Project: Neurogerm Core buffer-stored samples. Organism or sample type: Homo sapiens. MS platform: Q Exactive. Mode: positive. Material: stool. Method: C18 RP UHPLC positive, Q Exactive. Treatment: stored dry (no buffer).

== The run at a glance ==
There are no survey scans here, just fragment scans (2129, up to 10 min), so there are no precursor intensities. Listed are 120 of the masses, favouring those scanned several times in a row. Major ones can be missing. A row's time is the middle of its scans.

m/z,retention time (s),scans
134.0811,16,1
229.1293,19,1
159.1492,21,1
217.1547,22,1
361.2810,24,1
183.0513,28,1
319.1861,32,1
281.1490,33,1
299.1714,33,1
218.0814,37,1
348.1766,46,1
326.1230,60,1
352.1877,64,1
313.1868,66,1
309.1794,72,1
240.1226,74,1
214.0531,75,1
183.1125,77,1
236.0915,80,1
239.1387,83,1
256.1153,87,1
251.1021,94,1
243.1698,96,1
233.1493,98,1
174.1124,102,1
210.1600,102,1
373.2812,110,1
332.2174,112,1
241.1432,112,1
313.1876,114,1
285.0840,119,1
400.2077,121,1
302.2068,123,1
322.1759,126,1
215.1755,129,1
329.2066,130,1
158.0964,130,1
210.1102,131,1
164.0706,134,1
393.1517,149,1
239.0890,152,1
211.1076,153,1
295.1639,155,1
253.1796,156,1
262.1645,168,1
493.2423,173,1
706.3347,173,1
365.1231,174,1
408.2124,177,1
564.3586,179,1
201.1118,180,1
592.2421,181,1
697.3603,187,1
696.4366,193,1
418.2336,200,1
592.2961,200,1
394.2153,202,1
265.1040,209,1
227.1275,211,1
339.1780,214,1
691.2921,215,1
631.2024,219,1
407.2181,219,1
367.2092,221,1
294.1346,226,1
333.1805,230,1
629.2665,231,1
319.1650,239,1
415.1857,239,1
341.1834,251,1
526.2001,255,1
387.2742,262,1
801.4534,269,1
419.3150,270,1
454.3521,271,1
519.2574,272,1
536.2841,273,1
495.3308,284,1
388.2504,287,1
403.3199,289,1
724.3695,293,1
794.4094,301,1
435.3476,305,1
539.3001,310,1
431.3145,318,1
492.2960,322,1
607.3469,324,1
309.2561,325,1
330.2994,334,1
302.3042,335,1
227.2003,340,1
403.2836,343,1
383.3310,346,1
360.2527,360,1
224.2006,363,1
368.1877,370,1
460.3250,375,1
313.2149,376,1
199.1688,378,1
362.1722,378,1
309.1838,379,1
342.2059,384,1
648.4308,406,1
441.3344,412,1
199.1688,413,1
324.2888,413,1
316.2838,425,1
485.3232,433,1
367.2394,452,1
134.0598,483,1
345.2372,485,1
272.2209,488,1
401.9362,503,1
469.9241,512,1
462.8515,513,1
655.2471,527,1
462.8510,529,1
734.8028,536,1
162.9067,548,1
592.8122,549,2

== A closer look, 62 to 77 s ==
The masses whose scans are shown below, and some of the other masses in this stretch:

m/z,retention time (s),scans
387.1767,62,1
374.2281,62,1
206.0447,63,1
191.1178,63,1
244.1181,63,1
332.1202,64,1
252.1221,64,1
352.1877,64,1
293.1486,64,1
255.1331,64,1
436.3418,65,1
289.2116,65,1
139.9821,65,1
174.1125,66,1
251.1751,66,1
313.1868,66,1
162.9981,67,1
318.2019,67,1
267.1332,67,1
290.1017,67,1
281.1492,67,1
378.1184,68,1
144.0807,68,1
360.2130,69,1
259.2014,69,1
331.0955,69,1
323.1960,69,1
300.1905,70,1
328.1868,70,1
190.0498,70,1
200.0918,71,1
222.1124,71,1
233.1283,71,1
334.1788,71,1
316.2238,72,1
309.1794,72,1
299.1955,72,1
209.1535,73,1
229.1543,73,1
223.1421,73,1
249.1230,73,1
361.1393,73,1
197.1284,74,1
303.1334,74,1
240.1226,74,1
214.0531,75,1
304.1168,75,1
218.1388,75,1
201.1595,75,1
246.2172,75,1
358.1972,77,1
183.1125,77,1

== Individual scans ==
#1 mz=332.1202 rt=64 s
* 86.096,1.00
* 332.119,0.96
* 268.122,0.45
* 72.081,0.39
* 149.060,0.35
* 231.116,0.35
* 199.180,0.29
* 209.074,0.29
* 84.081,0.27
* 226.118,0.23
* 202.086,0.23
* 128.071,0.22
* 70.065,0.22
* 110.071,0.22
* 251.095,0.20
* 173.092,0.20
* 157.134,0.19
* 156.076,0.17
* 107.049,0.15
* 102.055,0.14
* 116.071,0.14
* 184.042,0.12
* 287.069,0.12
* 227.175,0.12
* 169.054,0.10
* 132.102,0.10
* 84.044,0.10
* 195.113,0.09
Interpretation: By mass alone: 173.092 C7H13N2O3+, 156.076 C6H10N3O2+, 128.071 C6H10NO2+, 116.071 C5H10NO2+, 107.049 C7H7O+, 102.055 C4H8NO2+, 86.096 C5H12N+, 84.081 C5H10N+, 84.044 C4H6NO+, 72.081 C4H10N+, 70.065 C4H8N+.

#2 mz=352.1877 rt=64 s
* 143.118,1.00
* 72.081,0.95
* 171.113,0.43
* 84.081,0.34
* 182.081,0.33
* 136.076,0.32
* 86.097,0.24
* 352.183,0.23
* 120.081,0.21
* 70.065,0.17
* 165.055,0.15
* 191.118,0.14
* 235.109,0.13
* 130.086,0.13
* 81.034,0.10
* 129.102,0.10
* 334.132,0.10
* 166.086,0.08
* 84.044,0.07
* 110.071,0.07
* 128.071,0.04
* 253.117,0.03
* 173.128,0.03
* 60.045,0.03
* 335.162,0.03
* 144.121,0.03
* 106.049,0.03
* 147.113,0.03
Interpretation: Ion C17H26N3O5+, likely [M+H]+ of C17H25N3O5; structure open. Confidence 0.95. Likely class: Polypeptides.
Peak assignments:
- m/z 70.065 C4H8N+
- m/z 72.081 C4H10N+
- m/z 81.034 C5H5O+
- m/z 84.044 C4H6NO+
- m/z 84.081 C5H10N+
- m/z 86.097 C5H12N+
- m/z 110.071 C5H8N3+
- m/z 120.081 C8H10N+
- m/z 129.102 C6H13N2O+
- m/z 130.086 C6H12NO2+
- m/z 136.076 C8H10NO+
- m/z 143.118 C7H15N2O+
- m/z 165.055 C9H9O3+
- m/z 166.086 C9H12NO2+
- m/z 171.113 C8H15N2O2+
- m/z 182.081 C9H12NO3+
- m/z 191.118 C11H15N2O+
- m/z 235.109 C15H13N3+•
- m/z 352.183 C17H26N3O5+ precursor
Candidates for C17H25N3O5 [M+H]+, with the chance of each:
- Ala-Val-Tyr, CC(N)C(=O)NC(C(=O)NC(Cc1ccc(O)cc1)C(=O)O)C(C)C (0.51)
- Val-Ala-Tyr, CC(NC(=O)C(N)C(C)C)C(=O)NC(Cc1ccc(O)cc1)C(=O)O (0.10)
- Gly-Leu-Tyr, CC(C)CC(NC(=O)CN)C(=O)NC(Cc1ccc(O)cc1)C(=O)O (0.08)
- something else (0.31)

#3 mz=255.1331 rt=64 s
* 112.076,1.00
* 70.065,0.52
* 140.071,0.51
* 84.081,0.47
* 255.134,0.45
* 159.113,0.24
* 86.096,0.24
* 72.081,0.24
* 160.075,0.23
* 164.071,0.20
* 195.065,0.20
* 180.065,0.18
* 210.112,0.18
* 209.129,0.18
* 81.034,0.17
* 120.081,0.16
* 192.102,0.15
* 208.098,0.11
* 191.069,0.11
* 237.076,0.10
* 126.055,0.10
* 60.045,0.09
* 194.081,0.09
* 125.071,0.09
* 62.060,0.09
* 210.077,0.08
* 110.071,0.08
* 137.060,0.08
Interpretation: Ion C12H19N2O4+, likely [M+H]+ of C12H18N2O4; structure open. Confidence 0.94. Likely class: Carboxylic acids and derivatives.
Peak assignments:
- m/z 60.045 C2H6NO+
- m/z 62.060 C2H8NO+
- m/z 70.065 C4H8N+
- m/z 72.081 C4H10N+
- m/z 81.034 C5H5O+
- m/z 84.081 C5H10N+
- m/z 86.096 C5H12N+
- m/z 112.076 C6H10NO+
- m/z 120.081 C8H10N+
- m/z 125.071 C6H9N2O+
- m/z 126.055 C6H8NO2+
- m/z 137.060 C8H9O2+
- m/z 140.071 C7H10NO2+
- m/z 159.113 C7H15N2O2+ loss of C5H4O2
- m/z 160.075 C10H10NO+
- m/z 164.071 C9H10NO2+ loss of C3H9NO2
- m/z 180.065 C9H10NO3+ loss of C3H9NO
- m/z 191.069 C11H11O3+
- m/z 192.102 C11H14NO2+ loss of CH5NO2
- m/z 194.081 C10H12NO3+ loss of C2H7NO
- m/z 195.065 C10H11O4+ loss of C2H8N2
- m/z 209.129 C11H17N2O2+ loss of CH2O2
- m/z 210.077 C10H12NO4+ loss of C2H7N
- m/z 210.112 C11H16NO3+ loss of CH3NO
- m/z 255.134 C12H19N2O4+ precursor
Candidates for C12H18N2O4 [M+H]+, with the chance of each:
- CC(=O)N1CCCC1C(=O)N1CCCC1C(=O)O (in silico) (0.10)
- O=CN1CCCC(C(=O)N2CCCC2C(=O)O)C1 (in silico) (0.07)
- something else (0.83)

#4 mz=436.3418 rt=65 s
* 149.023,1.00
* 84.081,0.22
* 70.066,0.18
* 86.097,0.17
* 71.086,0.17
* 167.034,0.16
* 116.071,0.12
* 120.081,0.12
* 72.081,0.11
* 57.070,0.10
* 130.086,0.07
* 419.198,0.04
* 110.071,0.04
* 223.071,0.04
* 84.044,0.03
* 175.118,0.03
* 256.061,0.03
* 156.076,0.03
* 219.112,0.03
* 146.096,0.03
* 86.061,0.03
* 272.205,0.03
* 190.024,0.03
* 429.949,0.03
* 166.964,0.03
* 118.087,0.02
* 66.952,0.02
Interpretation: The ion is C26H46NO4+. Confidence 0.99. Likely class: Benzene and substituted derivatives.
Peak assignments:
- m/z 57.070 C4H9+
- m/z 71.086 C5H11+
- m/z 149.023 C8H5O3+
- m/z 167.034 C8H7O4+

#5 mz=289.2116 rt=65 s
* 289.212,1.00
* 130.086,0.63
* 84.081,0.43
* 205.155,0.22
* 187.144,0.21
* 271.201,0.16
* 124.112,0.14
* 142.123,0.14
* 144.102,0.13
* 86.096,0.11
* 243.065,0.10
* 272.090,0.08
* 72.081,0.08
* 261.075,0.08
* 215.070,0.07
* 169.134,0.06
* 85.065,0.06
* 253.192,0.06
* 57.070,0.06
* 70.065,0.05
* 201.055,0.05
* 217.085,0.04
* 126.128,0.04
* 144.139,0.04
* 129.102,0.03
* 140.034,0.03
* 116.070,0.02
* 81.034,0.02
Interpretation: Ion C14H29N2O4+, likely [M+H]+ of C14H28N2O4; structure open. Confidence 0.92.
Peak assignments:
- m/z 57.070 C4H9+
- m/z 70.065 C4H8N+
- m/z 72.081 C4H10N+
- m/z 84.081 C5H10N+
- m/z 85.065 C5H9O+
- m/z 86.096 C5H12N+
- m/z 124.112 C8H14N+
- m/z 126.128 C8H16N+
- m/z 129.102 C6H13N2O+
- m/z 130.086 C6H12NO2+
- m/z 140.034 C6H6NO3+
- m/z 142.123 C8H16NO+
- m/z 144.102 C7H14NO2+
- m/z 144.139 C8H18NO+
- m/z 169.134 C9H17N2O+
- m/z 187.144 C9H19N2O2+
- m/z 205.155 C9H21N2O3+ loss of C5H8O
- m/z 253.192 C14H25N2O2+ loss of 2 H2O
- m/z 271.201 C14H27N2O3+ loss of H2O
- m/z 289.212 C14H29N2O4+ precursor

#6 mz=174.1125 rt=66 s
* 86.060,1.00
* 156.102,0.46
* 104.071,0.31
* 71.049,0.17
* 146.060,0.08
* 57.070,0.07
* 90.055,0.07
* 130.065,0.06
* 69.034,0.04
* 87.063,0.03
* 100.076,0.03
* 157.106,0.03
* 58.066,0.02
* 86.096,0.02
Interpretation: The ion is C8H16NO3+. Confidence 1.00.
Peak assignments:
- m/z 57.070 C4H9+
- m/z 71.049 C4H7O+
- m/z 86.060 C4H8NO+ loss of C4H8O2
- m/z 90.055 C3H8NO2+ loss of C5H8O
- m/z 104.071 C4H10NO2+ loss of C4H6O
- m/z 156.102 C8H14NO2+ loss of H2O

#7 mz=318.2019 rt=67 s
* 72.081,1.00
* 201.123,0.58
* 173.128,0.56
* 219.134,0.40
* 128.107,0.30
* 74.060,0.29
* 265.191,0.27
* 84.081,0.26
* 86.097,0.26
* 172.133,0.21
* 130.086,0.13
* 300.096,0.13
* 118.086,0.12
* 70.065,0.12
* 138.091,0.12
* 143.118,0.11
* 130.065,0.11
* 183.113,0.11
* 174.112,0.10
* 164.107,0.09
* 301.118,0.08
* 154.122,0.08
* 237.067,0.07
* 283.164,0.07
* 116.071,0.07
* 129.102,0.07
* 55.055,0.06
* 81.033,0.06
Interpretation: Ion C14H28N3O5+, likely [M+H]+ of C14H27N3O5; structure open. Confidence 0.96.
Peak assignments:
- m/z 55.055 C4H7+
- m/z 70.065 C4H8N+
- m/z 72.081 C4H10N+
- m/z 74.060 C3H8NO+
- m/z 81.033 C5H5O+
- m/z 84.081 C5H10N+
- m/z 86.097 C5H12N+
- m/z 116.071 C5H10NO2+
- m/z 118.086 C5H12NO2+
- m/z 128.107 C7H14NO+
- m/z 129.102 C6H13N2O+
- m/z 130.065 C9H8N+
- m/z 130.086 C6H12NO2+
- m/z 138.091 C8H12NO+
- m/z 143.118 C7H15N2O+
- m/z 154.122 C9H16NO+
- m/z 164.107 C10H14NO+
- m/z 172.133 C9H18NO2+
- m/z 173.128 C8H17N2O2+
- m/z 174.112 C8H16NO3+
- m/z 183.113 C9H15N2O2+
- m/z 201.123 C9H17N2O3+
- m/z 219.134 C9H19N2O4+ loss of C5H9NO
- m/z 283.164 C14H23N2O4+ loss of H2O + NH3
Candidates for C14H27N3O5 [M+H]+, with the chance of each:
- Val-Thr-Val, CC(C)C(N)C(=O)NC(C(=O)NC(C(=O)O)C(C)C)C(C)O (0.49)
- something else (0.51)

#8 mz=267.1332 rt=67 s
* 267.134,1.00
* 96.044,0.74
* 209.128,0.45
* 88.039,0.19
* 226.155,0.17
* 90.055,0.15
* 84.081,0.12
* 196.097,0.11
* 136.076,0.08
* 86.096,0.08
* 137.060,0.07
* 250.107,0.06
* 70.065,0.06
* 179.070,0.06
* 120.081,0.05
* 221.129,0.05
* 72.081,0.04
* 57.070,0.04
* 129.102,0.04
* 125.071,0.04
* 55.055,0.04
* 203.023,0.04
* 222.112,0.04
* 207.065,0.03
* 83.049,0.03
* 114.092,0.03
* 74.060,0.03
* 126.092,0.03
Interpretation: The ion is C13H19N2O4+. Confidence 0.99. Likely class: Carboxylic acids and derivatives.
Peak assignments:
- m/z 55.055 C4H7+
- m/z 57.070 C4H9+
- m/z 70.065 C4H8N+
- m/z 72.081 C4H10N+
- m/z 74.060 C3H8NO+
- m/z 83.049 C5H7O+
- m/z 84.081 C5H10N+
- m/z 86.096 C5H12N+
- m/z 88.039 C3H6NO2+
- m/z 90.055 C3H8NO2+
- m/z 96.044 C5H6NO+
- m/z 114.092 C6H12NO+
- m/z 120.081 C8H10N+
- m/z 125.071 C6H9N2O+
- m/z 129.102 C6H13N2O+
- m/z 136.076 C8H10NO+
- m/z 137.060 C8H9O2+
- m/z 179.070 C10H11O3+ loss of C3H8N2O
- m/z 196.097 C10H14NO3+ loss of C3H5NO
- m/z 207.065 C11H11O4+ loss of C2H8N2
- m/z 209.128 C11H17N2O2+ loss of C2H2O2
- m/z 221.129 C12H17N2O2+ loss of CH2O2
- m/z 222.112 C12H16NO3+ loss of CH3NO
- m/z 250.107 C13H16NO4+ loss of NH3
- m/z 267.134 C13H19N2O4+ precursor

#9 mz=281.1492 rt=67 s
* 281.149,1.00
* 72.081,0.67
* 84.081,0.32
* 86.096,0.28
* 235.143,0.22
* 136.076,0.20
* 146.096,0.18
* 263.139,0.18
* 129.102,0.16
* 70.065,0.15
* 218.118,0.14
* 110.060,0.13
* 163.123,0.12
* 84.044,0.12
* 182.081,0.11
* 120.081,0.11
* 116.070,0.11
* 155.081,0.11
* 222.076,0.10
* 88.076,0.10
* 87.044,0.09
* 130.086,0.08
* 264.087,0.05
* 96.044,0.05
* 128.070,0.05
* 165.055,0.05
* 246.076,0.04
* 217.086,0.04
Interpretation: Ion C14H21N2O4+, likely [M+H]+ of C14H20N2O4; structure open. Confidence 0.93. Likely class: Carboxylic acids and derivatives.
Peak assignments:
- m/z 70.065 C4H8N+
- m/z 72.081 C4H10N+
- m/z 84.044 C4H6NO+
- m/z 84.081 C5H10N+
- m/z 86.096 C5H12N+
- m/z 87.044 C4H7O2+
- m/z 88.076 C4H10NO+
- m/z 96.044 C5H6NO+
- m/z 110.060 C6H8NO+
- m/z 116.070 C5H10NO2+
- m/z 120.081 C8H10N+
- m/z 128.070 C6H10NO2+
- m/z 129.102 C6H13N2O+
- m/z 130.086 C6H12NO2+
- m/z 136.076 C8H10NO+
- m/z 146.096 C10H12N+
- m/z 155.081 C7H11N2O2+
- m/z 163.123 C10H15N2+
- m/z 165.055 C9H9O3+
- m/z 182.081 C9H12NO3+ loss of C5H9NO
- m/z 217.086 C13H13O3+
- m/z 218.118 C13H16NO2+ loss of CH5NO2
- m/z 222.076 C11H12NO4+ loss of C3H9N
- m/z 235.143 C13H19N2O2+ loss of CH2O2
- m/z 263.139 C14H19N2O3+ loss of H2O
- m/z 281.149 C14H21N2O4+ precursor
Candidates for C14H20N2O4 [M+H]+, with the chance of each:
- Val-Tyr, CC(C)C(N)C(=O)NC(Cc1ccc(O)cc1)C(=O)O (0.09)
- 2-(5-aminopentanoylamino)-3-(4-hydroxyphenyl)propanoic acid, NCCCCC(=O)NC(Cc1ccc(O)cc1)C(=O)O (0.06)
- something else (0.85)

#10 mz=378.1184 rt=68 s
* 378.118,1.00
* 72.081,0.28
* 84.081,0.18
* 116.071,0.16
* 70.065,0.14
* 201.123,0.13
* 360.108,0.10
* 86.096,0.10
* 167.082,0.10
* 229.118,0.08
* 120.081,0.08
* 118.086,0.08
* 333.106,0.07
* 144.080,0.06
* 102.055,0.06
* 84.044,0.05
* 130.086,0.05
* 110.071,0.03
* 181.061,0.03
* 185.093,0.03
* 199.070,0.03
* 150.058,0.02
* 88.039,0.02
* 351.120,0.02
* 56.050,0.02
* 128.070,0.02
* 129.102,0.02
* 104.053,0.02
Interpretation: Precursor loses H2O to 360.108. By mass alone: 167.082 C8H11N2O2+, 144.080 C10H10N+, 130.086 C6H12NO2+, 120.081 C8H10N+, 118.086 C5H12NO2+, 116.071 C5H10NO2+, 110.071 C5H8N3+, 102.055 C4H8NO2+, 88.039 C3H6NO2+, 86.096 C5H12N+, 84.081 C5H10N+, 84.044 C4H6NO+, 72.081 C4H10N+, 70.065 C4H8N+, 56.050 C3H6N+.

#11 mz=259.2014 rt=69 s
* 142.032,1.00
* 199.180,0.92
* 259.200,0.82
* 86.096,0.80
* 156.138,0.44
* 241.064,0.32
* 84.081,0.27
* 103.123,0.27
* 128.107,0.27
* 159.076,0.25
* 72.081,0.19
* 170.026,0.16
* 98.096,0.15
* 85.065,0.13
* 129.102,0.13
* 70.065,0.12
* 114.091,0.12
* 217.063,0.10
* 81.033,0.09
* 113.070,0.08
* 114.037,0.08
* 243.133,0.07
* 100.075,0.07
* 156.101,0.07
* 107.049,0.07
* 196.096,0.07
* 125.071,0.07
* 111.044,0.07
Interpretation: Precursor loses C2H4O2 to 199.180. By mass alone: 159.076 C6H11N2O3+, 156.138 C9H18NO+, 114.091 C6H12NO+, 113.070 C5H9N2O+, 103.123 C5H15N2+, 98.096 C6H12N+, 86.096 C5H12N+, 85.065 C5H9O+, 84.081 C5H10N+, 81.033 C5H5O+, 72.081 C4H10N+, 70.065 C4H8N+.

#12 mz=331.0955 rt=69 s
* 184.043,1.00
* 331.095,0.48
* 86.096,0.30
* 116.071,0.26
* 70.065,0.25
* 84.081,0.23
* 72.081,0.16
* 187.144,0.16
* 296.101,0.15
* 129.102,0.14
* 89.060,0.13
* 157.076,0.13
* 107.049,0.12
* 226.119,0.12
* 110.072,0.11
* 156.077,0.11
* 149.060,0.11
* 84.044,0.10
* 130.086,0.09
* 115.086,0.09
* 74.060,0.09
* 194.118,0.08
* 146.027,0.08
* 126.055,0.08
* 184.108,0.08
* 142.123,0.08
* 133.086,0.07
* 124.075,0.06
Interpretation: Best ion formula, uncertain: C13H19N2O6S+. Confidence 0.53.
Peak assignments:
- m/z 70.065 C4H8N+
- m/z 72.081 C4H10N+
- m/z 74.060 C3H8NO+
- m/z 84.044 C4H6NO+
- m/z 84.081 C5H10N+
- m/z 86.096 C5H12N+
- m/z 89.060 C4H9O2+
- m/z 107.049 C7H7O+
- m/z 115.086 C5H11N2O+
- m/z 116.071 C5H10NO2+
- m/z 124.075 C7H10NO+
- m/z 126.055 C6H8NO2+
- m/z 129.102 C6H13N2O+
- m/z 130.086 C6H12NO2+
- m/z 133.086 C6H13O3+
- m/z 142.123 C8H16NO+
- m/z 146.027 C5H8NO2S+
- m/z 149.060 C9H9O2+
- m/z 157.076 C10H9N2+
- m/z 184.043 C8H10NO2S+
- m/z 194.118 C11H16NO2+
- m/z 226.119 C12H18O4+•
- m/z 296.101 C13H16N2O6+•
- m/z 331.095 C13H19N2O6S+ precursor

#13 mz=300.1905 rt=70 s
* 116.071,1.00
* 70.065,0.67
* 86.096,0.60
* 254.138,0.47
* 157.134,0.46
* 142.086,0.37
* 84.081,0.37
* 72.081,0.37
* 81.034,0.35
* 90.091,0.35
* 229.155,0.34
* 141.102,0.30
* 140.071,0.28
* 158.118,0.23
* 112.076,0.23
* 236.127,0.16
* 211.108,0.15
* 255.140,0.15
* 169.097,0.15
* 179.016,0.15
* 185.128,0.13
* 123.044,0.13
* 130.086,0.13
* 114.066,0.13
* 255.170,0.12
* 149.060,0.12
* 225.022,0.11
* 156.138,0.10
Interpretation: Best ion formula, uncertain: C14H26N3O4+. This ion alone may not settle the call. Confidence 0.79.
Peak assignments:
- m/z 70.065 C4H8N+
- m/z 72.081 C4H10N+
- m/z 81.034 C5H5O+
- m/z 84.081 C5H10N+
- m/z 86.096 C5H12N+
- m/z 90.091 C4H12NO+
- m/z 112.076 C6H10NO+
- m/z 114.066 C4H8N3O+
- m/z 116.071 C5H10NO2+
- m/z 123.044 C7H7O2+
- m/z 130.086 C6H12NO2+
- m/z 140.071 C7H10NO2+
- m/z 141.102 C7H13N2O+
- m/z 142.086 C7H12NO2+
- m/z 149.060 C9H9O2+
- m/z 156.138 C9H18NO+
- m/z 157.134 C8H17N2O+
- m/z 158.118 C8H16NO2+
- m/z 169.097 C8H13N2O2+
- m/z 185.128 C9H17N2O2+
- m/z 211.108 C10H15N2O3+ loss of C4H11NO
- m/z 229.155 C11H21N2O3+ loss of C3H5NO
- m/z 236.127 C13H18NO3+
- m/z 254.138 C13H20NO4+ loss of CH6N2
- m/z 255.170 C13H23N2O3+ loss of CH3NO

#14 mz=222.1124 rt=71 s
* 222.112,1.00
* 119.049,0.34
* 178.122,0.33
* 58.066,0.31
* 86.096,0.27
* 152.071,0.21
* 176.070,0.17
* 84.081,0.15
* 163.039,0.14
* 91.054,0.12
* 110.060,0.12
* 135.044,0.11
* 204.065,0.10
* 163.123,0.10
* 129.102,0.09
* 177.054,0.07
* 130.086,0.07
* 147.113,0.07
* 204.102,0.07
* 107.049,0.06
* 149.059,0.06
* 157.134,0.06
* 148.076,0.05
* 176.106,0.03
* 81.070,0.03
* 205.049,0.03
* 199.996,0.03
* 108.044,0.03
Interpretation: Best ion formula, uncertain: C12H16NO3+. Confidence 0.90.
Peak assignments:
- m/z 58.066 C3H8N+
- m/z 81.070 C6H9+
- m/z 84.081 C5H10N+
- m/z 86.096 C5H12N+
- m/z 91.054 C7H7+
- m/z 107.049 C7H7O+
- m/z 108.044 C6H6NO+
- m/z 110.060 C6H8NO+
- m/z 119.049 C8H7O+
- m/z 130.086 C6H12NO2+ loss of C6H4O
- m/z 135.044 C8H7O2+ loss of C4H9NO
- m/z 148.076 C9H10NO+ loss of C3H6O2
- m/z 149.059 C9H9O2+ loss of C3H7NO
- m/z 152.071 C8H10NO2+ loss of C4H6O
- m/z 163.039 C9H7O3+ loss of C3H9N
- m/z 176.070 C10H10NO2+ loss of C2H6O
- m/z 176.106 C11H14NO+ loss of CH2O2
- m/z 177.054 C10H9O3+ loss of C2H7N
- m/z 178.122 C11H16NO+ loss of CO2
- m/z 204.102 C12H14NO2+ loss of H2O
- m/z 222.112 C12H16NO3+ precursor

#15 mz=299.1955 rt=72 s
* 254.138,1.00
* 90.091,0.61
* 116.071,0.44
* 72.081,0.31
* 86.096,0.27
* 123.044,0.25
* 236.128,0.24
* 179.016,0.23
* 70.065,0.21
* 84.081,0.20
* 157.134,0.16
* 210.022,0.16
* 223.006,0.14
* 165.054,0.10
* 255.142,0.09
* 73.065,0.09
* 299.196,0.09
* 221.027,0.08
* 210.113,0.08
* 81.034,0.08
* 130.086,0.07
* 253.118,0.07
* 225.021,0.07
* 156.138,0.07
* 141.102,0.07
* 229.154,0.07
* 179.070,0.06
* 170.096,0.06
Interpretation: Precursor loses C2H7N to 254.138. By mass alone: 157.134 C8H17N2O+, 156.138 C9H18NO+, 141.102 C7H13N2O+, 116.071 C5H10NO2+, 90.091 C4H12NO+, 86.096 C5H12N+, 84.081 C5H10N+, 81.034 C5H5O+, 73.065 C4H9O+, 72.081 C4H10N+, 70.065 C4H8N+. Ranked ion formulas (unconfirmed): C15H27N2O4+, score 0.27.

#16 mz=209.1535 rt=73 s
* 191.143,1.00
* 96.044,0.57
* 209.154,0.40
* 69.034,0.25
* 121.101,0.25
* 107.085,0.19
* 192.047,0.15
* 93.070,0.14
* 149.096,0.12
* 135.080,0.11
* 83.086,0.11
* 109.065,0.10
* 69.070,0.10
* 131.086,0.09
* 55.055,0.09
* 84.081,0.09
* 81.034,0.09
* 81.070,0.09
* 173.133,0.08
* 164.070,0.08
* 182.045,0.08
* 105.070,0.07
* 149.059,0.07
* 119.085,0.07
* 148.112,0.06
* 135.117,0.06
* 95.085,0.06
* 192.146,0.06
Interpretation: Ion C13H21O2+, likely [M+H]+ of C13H20O2; structure open. Confidence 0.84.
Peak assignments:
- m/z 55.055 C4H7+
- m/z 69.034 C4H5O+
- m/z 69.070 C5H9+
- m/z 81.034 C5H5O+
- m/z 81.070 C6H9+
- m/z 83.086 C6H11+
- m/z 93.070 C7H9+
- m/z 95.085 C7H11+
- m/z 105.070 C8H9+
- m/z 107.085 C8H11+
- m/z 109.065 C7H9O+
- m/z 119.085 C9H11+ loss of C4H10O2
- m/z 121.101 C9H13+ loss of C4H8O2
- m/z 131.086 C10H11+
- m/z 135.080 C9H11O+ loss of C4H10O
- m/z 135.117 C10H15+ loss of C3H6O2
- m/z 149.096 C10H13O+ loss of C3H8O
- m/z 173.133 C13H17+ loss of 2 H2O
- m/z 191.143 C13H19O+ loss of H2O
- m/z 209.154 C13H21O2+ precursor

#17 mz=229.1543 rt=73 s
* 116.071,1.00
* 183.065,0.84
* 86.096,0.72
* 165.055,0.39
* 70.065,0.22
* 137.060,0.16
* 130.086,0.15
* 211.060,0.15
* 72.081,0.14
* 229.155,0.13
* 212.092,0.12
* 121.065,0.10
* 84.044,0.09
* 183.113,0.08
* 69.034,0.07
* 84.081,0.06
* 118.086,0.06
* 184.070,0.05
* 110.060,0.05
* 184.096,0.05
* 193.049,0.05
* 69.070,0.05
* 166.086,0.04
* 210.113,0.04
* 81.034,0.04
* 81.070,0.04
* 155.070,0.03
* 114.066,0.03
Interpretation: Ion C11H21N2O3+, likely [M+H]+ of C11H20N2O3; structure open. Confidence 0.87. Likely class: Carboxylic acids and derivatives.
Peak assignments:
- m/z 69.034 C4H5O+
- m/z 69.070 C5H9+
- m/z 70.065 C4H8N+
- m/z 72.081 C4H10N+
- m/z 84.044 C4H6NO+
- m/z 84.081 C5H10N+
- m/z 86.096 C5H12N+
- m/z 110.060 C6H8NO+
- m/z 116.071 C5H10NO2+
- m/z 118.086 C5H12NO2+
- m/z 121.065 C8H9O+
- m/z 130.086 C6H12NO2+ loss of C5H9NO
- m/z 137.060 C8H9O2+
- m/z 166.086 C9H12NO2+
- m/z 183.113 C9H15N2O2+ loss of C2H6O
- m/z 184.096 C9H14NO3+ loss of C2H7N
- m/z 229.155 C11H21N2O3+ precursor
Candidates for C11H20N2O3 [M+H]+, with the chance of each:
- Leucylproline, CC(C)CC(N)C(=O)N1CCCC1C(=O)O (0.21)
- H-Ile-Pro-OH, CCC(C)C(N)C(=O)N1CCCC1C(=O)O (0.12)
- something else (0.67)

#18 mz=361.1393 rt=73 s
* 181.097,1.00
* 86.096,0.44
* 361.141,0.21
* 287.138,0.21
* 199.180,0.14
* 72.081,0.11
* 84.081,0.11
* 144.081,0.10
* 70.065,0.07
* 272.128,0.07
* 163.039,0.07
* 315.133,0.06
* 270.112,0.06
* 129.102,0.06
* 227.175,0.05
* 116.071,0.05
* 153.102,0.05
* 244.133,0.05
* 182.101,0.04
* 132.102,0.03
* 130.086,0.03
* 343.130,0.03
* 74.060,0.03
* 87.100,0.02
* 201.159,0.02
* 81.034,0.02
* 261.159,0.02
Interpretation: Ion C18H21N2O6+, likely [M+H]+ of C18H20N2O6; structure open. Confidence 0.83.
Peak assignments:
- m/z 70.065 C4H8N+
- m/z 72.081 C4H10N+
- m/z 84.081 C5H10N+
- m/z 86.096 C5H12N+
- m/z 116.071 C5H10NO2+
- m/z 129.102 C6H13N2O+
- m/z 144.081 C10H10N+
- m/z 153.102 C8H13N2O+
- m/z 163.039 C9H7O3+
- m/z 181.097 C9H13N2O2+
- m/z 244.133 C15H18NO2+
- m/z 270.112 C16H16NO3+ loss of C2H5NO3
- m/z 272.128 C16H18NO3+ loss of C2H3NO3
- m/z 287.138 C16H19N2O3+ loss of C2H2O3
- m/z 315.133 C17H19N2O4+ loss of CH2O2
- m/z 361.141 C18H21N2O6+ precursor

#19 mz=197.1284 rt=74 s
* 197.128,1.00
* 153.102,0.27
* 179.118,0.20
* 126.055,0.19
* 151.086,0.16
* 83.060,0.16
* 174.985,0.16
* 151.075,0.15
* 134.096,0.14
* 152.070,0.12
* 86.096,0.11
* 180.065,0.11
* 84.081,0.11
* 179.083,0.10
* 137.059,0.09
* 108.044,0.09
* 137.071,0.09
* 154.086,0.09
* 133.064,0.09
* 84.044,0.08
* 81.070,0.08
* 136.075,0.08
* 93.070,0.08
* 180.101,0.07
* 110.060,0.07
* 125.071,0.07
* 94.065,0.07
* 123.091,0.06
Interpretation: The ion is C10H17N2O2+. Confidence 1.00.
Peak assignments:
- m/z 81.070 C6H9+
- m/z 83.060 C4H7N2+
- m/z 84.044 C4H6NO+
- m/z 84.081 C5H10N+
- m/z 86.096 C5H12N+
- m/z 93.070 C7H9+
- m/z 94.065 C6H8N+
- m/z 108.044 C6H6NO+ loss of C4H11NO
- m/z 110.060 C6H8NO+ loss of C4H9NO
- m/z 123.091 C7H11N2+ loss of C3H6O2
- m/z 125.071 C6H9N2O+ loss of C4H8O
- m/z 126.055 C6H8NO2+ loss of C4H9N
- m/z 133.064 C9H9O+
- m/z 134.096 C9H12N+ loss of CH5NO2
- m/z 136.075 C8H10NO+ loss of C2H7NO
- m/z 137.059 C8H9O2+ loss of C2H8N2
- m/z 137.071 C7H9N2O+ loss of C3H8O
- m/z 151.075 C9H11O2+ loss of CH6N2
- m/z 151.086 C8H11N2O+ loss of C2H6O
- m/z 153.102 C8H13N2O+ loss of C2H4O
- m/z 154.086 C8H12NO2+ loss of C2H5N
- m/z 179.118 C10H15N2O+ loss of H2O
- m/z 180.101 C10H14NO2+ loss of NH3
- m/z 197.128 C10H17N2O2+ precursor

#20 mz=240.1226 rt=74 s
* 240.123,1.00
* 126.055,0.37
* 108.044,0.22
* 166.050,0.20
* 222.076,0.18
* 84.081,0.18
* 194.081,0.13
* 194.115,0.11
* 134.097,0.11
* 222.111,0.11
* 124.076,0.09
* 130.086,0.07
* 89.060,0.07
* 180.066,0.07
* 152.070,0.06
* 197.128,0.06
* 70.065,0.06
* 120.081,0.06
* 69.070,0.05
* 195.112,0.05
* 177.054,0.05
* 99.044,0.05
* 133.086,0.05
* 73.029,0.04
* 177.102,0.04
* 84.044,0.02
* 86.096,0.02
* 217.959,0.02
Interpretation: Ion C12H18NO4+, likely [M+H]+ of C12H17NO4; structure open. Confidence 0.95.
Peak assignments:
- m/z 69.070 C5H9+
- m/z 70.065 C4H8N+
- m/z 73.029 C3H5O2+
- m/z 84.044 C4H6NO+
- m/z 84.081 C5H10N+
- m/z 86.096 C5H12N+
- m/z 89.060 C4H9O2+
- m/z 99.044 C5H7O2+
- m/z 108.044 C6H6NO+
- m/z 120.081 C8H10N+
- m/z 124.076 C7H10NO+
- m/z 126.055 C6H8NO2+
- m/z 130.086 C6H12NO2+
- m/z 133.086 C6H13O3+
- m/z 134.097 C9H12N+
- m/z 152.070 C8H10NO2+ loss of C4H8O2
- m/z 166.050 C8H8NO3+ loss of C4H10O
- m/z 177.054 C10H9O3+
- m/z 180.066 C9H10NO3+ loss of C3H8O
- m/z 194.081 C10H12NO3+ loss of C2H6O
- m/z 240.123 C12H18NO4+ precursor

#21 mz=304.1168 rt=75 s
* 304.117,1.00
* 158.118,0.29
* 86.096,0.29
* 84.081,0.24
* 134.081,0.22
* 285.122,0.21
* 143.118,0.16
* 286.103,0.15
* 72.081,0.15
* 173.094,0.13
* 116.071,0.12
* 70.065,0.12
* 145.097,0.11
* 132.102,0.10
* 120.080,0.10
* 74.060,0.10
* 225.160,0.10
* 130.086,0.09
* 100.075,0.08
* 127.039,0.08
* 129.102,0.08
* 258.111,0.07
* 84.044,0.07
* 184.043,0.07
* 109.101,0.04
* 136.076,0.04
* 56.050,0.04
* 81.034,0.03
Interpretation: Precursor loses CH2O2 to 258.111. By mass alone: 158.118 C8H16NO2+, 145.097 C6H13N2O2+, 143.118 C7H15N2O+, 136.076 C8H10NO+, 134.081 C5H12NO3+, 130.086 C6H12NO2+, 120.080 C8H10N+, 116.071 C5H10NO2+, 109.101 C8H13+, 86.096 C5H12N+, 84.081 C5H10N+, 84.044 C4H6NO+, 81.034 C5H5O+, 74.060 C3H8NO+, 72.081 C4H10N+, 70.065 C4H8N+, 56.050 C3H6N+.

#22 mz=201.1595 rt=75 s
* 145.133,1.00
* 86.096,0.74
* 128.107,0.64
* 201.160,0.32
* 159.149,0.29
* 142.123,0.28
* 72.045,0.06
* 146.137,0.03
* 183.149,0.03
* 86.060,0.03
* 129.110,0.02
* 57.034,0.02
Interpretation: [M+H]+ of C10H20N2O2; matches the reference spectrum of CCC(=O)NCCCCCNC(C)=O.
Peak assignments:
- m/z 57.034 C3H5O+
- m/z 72.045 C3H6NO+
- m/z 86.060 C4H8NO+
- m/z 86.096 C5H12N+
- m/z 128.107 C7H14NO+ loss of C3H7NO
- m/z 142.123 C8H16NO+ (*CCCCCNC(=O)CC)
- m/z 145.133 C7H17N2O+ (*NCCCCCNC(C)=O)
- m/z 159.149 C8H19N2O+ loss of C2H2O
- m/z 183.149 C10H19N2O+ loss of H2O
- m/z 201.160 C10H21N2O2+ precursor

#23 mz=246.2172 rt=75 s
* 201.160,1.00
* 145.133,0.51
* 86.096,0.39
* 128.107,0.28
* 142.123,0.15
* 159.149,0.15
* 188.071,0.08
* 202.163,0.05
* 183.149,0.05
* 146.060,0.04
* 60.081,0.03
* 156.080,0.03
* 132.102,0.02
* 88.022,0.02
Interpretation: The ion is C12H28N3O2+. Confidence 1.00. Likely class: Carboxylic acids and derivatives.
Peak assignments:
- m/z 86.096 C5H12N+
- m/z 128.107 C7H14NO+
- m/z 142.123 C8H16NO+
- m/z 145.133 C7H17N2O+
- m/z 159.149 C8H19N2O+ loss of C4H9NO
- m/z 183.149 C10H19N2O+
- m/z 201.160 C10H21N2O2+ loss of C2H7N

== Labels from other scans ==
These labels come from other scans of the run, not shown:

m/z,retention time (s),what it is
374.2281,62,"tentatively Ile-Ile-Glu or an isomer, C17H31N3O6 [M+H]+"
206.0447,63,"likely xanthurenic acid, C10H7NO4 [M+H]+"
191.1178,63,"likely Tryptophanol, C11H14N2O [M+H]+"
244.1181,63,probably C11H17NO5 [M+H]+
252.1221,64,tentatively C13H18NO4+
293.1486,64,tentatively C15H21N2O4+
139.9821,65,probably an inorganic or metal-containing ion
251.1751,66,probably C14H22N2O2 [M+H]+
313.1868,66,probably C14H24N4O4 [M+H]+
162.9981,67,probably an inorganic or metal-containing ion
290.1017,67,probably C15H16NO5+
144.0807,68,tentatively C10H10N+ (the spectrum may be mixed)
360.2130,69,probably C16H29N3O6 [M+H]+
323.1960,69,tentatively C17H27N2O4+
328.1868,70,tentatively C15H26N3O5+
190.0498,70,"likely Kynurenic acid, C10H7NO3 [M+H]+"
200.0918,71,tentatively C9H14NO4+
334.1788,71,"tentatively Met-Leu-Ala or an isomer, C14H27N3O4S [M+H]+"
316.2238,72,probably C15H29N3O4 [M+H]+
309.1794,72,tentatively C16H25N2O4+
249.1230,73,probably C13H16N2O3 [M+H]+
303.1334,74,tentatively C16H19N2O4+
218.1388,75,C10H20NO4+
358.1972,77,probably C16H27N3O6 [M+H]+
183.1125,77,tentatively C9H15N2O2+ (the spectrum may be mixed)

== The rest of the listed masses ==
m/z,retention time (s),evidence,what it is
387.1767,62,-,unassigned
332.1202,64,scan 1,unassigned
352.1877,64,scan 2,probably C17H25N3O5 [M+H]+
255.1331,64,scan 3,probably C12H18N2O4 [M+H]+
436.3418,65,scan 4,C26H46NO4+
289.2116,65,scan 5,probably C14H28N2O4 [M+H]+
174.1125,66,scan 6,C8H16NO3+
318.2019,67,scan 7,probably C14H27N3O5 [M+H]+
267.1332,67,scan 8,C13H19N2O4+
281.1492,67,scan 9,probably C14H20N2O4 [M+H]+
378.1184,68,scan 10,unassigned
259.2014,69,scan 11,unassigned
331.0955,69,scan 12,tentatively C13H19N2O6S+
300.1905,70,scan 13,tentatively C14H26N3O4+
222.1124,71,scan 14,tentatively C12H16NO3+
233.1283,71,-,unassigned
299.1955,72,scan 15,unassigned
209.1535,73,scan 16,probably C13H20O2 [M+H]+
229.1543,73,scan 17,probably C11H20N2O3 [M+H]+
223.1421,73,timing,probably [M+Na]+ of the molecule that gives 201.1595 (putatively CCC(=O)NCCCCCNC(C)=O)
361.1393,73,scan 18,probably C18H20N2O6 [M+H]+
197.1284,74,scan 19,C10H17N2O2+
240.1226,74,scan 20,probably C12H17NO4 [M+H]+
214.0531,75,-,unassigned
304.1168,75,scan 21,unassigned
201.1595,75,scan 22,"putatively CCC(=O)NCCCCCNC(C)=O, C10H20N2O2 [M+H]+"
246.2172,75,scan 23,C12H28N3O2+

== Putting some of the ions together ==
- At 75 s, 2 masses probably come from one molecule, putatively CCC(=O)NCCCCCNC(C)=O (C10H20N2O2): 201.1595 [M+H]+ and 223.1421 [M+Na]+.